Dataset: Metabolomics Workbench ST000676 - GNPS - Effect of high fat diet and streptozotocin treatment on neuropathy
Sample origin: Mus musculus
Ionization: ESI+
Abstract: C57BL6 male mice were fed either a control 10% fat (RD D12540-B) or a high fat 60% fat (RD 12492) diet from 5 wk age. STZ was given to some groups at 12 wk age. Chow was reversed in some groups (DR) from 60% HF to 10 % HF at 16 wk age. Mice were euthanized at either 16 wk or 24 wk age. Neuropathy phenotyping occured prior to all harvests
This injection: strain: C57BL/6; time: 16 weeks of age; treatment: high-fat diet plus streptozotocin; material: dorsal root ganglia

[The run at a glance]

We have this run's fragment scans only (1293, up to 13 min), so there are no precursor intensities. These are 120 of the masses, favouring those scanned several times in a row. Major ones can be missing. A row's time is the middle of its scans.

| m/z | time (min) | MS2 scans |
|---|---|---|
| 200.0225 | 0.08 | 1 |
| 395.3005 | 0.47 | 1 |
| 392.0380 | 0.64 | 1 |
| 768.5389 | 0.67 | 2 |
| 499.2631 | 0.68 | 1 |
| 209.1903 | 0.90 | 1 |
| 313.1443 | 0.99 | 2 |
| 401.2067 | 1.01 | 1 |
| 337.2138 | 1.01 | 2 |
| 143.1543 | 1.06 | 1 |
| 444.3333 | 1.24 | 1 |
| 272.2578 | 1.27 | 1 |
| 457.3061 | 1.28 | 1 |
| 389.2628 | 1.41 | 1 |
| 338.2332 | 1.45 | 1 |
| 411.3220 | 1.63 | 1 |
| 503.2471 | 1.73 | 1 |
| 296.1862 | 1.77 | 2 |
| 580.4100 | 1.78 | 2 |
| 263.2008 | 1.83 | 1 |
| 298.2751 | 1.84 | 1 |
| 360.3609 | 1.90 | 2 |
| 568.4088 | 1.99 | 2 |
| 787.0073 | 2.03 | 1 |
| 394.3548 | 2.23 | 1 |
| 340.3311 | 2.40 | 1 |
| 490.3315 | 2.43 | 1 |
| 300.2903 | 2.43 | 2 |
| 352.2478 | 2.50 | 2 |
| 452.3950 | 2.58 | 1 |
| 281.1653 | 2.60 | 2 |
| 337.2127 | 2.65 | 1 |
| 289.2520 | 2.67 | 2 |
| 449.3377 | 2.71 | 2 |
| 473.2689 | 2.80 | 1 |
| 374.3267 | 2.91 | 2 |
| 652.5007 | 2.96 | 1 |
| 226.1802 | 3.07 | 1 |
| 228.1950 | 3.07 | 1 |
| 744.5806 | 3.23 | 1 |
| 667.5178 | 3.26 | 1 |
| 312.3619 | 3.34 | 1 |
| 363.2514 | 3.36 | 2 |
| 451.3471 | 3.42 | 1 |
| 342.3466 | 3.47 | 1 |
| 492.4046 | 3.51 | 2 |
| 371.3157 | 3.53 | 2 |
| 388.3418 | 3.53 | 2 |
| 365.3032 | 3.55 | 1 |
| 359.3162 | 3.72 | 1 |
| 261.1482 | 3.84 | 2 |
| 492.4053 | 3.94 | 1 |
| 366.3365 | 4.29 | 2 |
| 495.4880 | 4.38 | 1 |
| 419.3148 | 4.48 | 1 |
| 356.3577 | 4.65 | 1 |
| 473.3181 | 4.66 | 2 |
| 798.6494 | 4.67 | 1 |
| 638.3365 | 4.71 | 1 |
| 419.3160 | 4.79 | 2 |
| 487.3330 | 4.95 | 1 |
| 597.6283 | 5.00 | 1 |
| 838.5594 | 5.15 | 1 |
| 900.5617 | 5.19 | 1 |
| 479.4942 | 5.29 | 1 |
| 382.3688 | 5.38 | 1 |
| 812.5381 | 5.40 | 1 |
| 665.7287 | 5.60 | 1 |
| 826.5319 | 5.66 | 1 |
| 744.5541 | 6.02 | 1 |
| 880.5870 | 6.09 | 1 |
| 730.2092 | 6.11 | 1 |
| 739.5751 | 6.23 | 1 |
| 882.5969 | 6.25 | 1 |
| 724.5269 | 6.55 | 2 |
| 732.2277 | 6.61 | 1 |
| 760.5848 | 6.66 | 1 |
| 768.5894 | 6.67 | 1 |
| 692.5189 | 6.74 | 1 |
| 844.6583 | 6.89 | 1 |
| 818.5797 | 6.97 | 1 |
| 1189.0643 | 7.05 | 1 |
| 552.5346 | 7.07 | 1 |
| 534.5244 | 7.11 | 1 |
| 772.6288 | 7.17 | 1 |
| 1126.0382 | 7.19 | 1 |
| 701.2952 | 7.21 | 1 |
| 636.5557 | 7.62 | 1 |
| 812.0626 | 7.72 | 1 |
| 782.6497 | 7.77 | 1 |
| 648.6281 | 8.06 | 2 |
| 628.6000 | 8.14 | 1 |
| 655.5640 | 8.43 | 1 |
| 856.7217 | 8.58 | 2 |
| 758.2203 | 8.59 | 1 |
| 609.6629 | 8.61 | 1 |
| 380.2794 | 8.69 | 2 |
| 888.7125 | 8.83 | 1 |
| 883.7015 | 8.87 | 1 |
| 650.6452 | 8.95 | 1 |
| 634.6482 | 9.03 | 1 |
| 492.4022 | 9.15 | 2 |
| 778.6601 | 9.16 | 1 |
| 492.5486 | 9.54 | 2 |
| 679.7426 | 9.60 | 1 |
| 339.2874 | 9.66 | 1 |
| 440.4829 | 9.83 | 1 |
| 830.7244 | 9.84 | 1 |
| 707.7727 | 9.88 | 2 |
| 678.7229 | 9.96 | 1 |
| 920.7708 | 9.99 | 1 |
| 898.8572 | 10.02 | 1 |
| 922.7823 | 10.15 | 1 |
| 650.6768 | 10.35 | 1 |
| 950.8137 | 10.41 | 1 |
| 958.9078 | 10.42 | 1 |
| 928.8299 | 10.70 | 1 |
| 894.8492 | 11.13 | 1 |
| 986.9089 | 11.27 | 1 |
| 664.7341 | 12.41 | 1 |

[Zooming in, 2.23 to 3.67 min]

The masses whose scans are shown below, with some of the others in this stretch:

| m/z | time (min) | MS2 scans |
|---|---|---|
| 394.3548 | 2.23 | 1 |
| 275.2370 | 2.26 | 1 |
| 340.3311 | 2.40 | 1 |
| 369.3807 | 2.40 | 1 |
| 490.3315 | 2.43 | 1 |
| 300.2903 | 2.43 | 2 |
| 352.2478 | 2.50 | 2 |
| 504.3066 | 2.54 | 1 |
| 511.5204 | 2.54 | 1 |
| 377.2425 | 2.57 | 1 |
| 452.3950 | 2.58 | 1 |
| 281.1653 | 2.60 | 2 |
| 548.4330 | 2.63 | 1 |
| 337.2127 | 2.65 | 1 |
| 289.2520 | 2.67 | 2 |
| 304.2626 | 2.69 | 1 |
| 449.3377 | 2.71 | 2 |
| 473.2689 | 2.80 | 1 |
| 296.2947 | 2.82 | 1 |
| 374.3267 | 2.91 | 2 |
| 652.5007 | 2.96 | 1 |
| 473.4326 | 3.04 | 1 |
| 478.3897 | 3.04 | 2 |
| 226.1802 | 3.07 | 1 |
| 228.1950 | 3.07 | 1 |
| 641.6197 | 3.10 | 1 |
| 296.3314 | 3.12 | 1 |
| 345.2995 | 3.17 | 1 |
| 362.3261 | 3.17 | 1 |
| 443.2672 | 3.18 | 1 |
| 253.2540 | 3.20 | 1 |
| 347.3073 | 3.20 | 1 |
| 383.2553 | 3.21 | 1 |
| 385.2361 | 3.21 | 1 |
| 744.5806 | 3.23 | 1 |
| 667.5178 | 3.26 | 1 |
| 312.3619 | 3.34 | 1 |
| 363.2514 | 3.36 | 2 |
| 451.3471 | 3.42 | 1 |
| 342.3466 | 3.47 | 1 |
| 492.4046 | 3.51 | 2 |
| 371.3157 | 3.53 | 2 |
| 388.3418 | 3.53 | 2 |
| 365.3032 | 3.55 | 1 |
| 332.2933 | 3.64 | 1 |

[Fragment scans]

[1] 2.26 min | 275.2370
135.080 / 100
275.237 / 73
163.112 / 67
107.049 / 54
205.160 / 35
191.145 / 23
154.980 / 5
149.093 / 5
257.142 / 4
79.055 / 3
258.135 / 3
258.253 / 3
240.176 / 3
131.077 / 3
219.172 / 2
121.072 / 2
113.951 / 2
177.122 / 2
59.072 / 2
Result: Formula candidates: C19H31O+ 0.61. If C19H31O+: fragment formulas: 163.112 C11H15O+, 135.080 C9H11O+, 107.049 C7H7O+.

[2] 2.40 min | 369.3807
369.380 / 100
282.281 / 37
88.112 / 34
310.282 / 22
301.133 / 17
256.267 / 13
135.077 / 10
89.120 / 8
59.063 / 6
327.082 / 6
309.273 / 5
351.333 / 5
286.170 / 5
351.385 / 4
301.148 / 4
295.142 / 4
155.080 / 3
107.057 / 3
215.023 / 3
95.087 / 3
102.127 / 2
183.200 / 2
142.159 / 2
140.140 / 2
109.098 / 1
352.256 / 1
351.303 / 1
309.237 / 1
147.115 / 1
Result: Small ions: 102.127 C6H16N+, 88.112 C5H14N+.

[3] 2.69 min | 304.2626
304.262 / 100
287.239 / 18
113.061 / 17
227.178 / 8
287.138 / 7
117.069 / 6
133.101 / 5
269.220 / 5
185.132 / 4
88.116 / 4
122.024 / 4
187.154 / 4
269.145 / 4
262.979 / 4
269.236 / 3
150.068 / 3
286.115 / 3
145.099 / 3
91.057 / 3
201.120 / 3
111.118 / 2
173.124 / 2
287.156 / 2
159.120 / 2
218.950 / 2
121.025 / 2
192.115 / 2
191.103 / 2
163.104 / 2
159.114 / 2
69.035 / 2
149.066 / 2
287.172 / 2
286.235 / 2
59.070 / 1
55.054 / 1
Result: Assigned ions: 133.101 C10H13+, 117.069 C9H9+, 111.118 C8H15+. Best ion formula, uncertain: C20H34NO+.

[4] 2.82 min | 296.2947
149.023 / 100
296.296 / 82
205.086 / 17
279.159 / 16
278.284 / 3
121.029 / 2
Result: Best ion formula, uncertain: C19H38NO+. This ion alone may not settle the call. Much of the strong signal is not assigned to this ion.

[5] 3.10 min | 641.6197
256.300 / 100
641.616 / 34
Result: Formula candidates: C39H81N2O4+ 0.74.

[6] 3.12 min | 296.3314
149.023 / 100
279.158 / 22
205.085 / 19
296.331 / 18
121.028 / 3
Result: Best ion formula, uncertain: C20H42N+. Possibly formed in the source. Much of the strong signal is not assigned to this ion.

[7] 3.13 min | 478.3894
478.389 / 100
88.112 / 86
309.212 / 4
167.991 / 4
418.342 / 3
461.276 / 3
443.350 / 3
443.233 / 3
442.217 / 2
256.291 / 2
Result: Ion formula C29H52NO4+; adduct and structure open. This scan alone may not settle the call.

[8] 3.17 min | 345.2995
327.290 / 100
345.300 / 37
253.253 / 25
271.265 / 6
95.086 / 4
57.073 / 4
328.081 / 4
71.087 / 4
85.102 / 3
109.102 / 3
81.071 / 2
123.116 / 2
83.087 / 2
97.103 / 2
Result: Mass differences fit H2O to 327.290. Assigned product ions: 327.290 C20H39O3+, 253.253 C17H33O+. A weak lead: MG 17:0, C20H40O4, [M+H]+.

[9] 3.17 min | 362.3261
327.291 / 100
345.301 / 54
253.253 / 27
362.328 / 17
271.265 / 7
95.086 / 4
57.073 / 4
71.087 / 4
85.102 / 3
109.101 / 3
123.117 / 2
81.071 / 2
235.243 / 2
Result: Comes out with scan 8, and together they fit one molecule, C20H40O4, as [M+H]+ there and [M+NH4]+ here. Mass differences fit NH3 to 345.301, H2O + NH3 to 327.291. Peaks explained: 345.301 C20H41O4+, 327.291 C20H39O3+, 253.253 C17H33O+. Probably MG 17:0, C20H40O4, as [M+NH4]+.

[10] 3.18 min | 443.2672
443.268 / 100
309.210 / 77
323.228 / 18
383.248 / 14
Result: Formula candidates: C20H45O6P2+ 0.45.

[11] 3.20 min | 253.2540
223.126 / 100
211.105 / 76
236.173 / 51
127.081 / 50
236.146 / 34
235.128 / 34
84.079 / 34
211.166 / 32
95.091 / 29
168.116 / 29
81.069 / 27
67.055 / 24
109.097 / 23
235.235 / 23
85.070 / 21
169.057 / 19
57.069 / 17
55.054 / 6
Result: Small ions: 81.069 C6H9+, 67.055 C5H7+, 57.069 C4H9+, 55.054 C4H7+.

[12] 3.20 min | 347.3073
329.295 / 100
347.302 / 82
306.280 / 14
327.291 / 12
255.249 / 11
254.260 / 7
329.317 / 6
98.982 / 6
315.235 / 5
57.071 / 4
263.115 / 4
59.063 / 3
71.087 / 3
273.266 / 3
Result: Formula candidates: C22H39N2O+ 0.50. If right, neutral C22H38N2O, [M+H]+. If C22H39N2O+: assigned product ions: 329.295 C22H37N2+, 306.280 C20H36NO+.

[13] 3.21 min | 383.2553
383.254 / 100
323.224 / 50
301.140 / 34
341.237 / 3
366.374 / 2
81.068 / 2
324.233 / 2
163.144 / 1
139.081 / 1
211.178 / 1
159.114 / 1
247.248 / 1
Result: Comes out with scan 9, and together they fit one molecule, C20H40O4, as [M+NH4]+ there and [M+K]+ here. That would make the ion C20H40KO4+.

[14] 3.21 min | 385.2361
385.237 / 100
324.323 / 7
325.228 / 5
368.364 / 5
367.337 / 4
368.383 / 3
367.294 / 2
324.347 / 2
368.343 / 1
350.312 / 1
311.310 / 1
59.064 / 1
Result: Best ion formula, uncertain: C22H34NaO4+. This ion alone may not settle the call.

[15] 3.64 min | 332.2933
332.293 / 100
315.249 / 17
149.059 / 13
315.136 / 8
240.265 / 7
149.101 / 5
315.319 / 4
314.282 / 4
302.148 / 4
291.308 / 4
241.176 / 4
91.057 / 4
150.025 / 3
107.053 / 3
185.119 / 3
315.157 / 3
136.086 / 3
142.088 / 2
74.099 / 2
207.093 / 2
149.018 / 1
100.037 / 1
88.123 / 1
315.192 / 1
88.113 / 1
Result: Best ion formula, uncertain: C20H39NNaO+. This ion alone may not settle the call.

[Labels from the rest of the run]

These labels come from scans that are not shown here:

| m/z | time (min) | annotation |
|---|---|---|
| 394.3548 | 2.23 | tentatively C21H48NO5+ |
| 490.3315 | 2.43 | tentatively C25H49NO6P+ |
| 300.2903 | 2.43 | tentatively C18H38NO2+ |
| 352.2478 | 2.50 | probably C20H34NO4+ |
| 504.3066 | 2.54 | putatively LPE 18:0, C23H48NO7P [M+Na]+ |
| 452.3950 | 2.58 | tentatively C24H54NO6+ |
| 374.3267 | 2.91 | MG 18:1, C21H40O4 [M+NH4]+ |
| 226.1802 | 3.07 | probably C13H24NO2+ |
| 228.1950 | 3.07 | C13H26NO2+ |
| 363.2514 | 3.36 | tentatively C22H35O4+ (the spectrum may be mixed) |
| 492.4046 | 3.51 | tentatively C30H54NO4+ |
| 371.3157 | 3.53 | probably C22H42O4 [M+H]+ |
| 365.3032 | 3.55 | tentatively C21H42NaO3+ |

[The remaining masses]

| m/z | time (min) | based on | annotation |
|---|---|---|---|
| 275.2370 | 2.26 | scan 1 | no label |
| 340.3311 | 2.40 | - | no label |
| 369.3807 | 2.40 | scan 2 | no label |
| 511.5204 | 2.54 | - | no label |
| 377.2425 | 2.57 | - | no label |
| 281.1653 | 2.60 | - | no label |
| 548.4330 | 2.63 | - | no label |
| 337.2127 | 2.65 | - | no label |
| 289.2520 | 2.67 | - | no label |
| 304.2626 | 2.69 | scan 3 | tentatively C20H34NO+ |
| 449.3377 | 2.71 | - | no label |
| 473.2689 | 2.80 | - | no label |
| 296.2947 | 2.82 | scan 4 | tentatively C19H38NO+ (the spectrum may be mixed) |
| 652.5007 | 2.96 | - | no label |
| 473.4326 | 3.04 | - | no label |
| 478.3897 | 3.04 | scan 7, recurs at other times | probably C29H52NO4+ (perhaps background, or a peak's tail) |
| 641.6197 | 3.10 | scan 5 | no label |
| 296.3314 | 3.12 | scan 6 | tentatively C20H42N+ (the spectrum may be mixed) |
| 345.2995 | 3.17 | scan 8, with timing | probably [M+H]+ of the molecule that gives 362.3261 (likely MG 17:0) |
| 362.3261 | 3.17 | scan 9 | likely MG 17:0, C20H40O4 [M+NH4]+ |
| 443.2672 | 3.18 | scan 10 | no label |
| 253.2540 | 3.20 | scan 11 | no label |
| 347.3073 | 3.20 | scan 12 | no label |
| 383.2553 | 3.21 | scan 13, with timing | probably [M+K]+ of the molecule that gives 362.3261 (likely MG 17:0) |
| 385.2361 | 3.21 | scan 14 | tentatively C22H34NaO4+ |
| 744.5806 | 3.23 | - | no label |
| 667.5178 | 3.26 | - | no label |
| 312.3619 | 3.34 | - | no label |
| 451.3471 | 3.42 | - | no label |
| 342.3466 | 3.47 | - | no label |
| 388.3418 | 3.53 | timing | probably [M+NH4]+ of the molecule that gives 371.3157 (C22H42O4) |
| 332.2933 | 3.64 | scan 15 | tentatively C20H39NNaO+ |

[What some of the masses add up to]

- At 3.17 min, 3 masses probably come from one molecule, likely MG 17:0 (C20H40O4): 362.3261 [M+NH4]+, 345.2995 [M+H]+ and 383.2553 [M+K]+.
- At 3.53 min, 2 masses probably come from one molecule, C22H42O4: 371.3157 [M+H]+ and 388.3418 [M+NH4]+.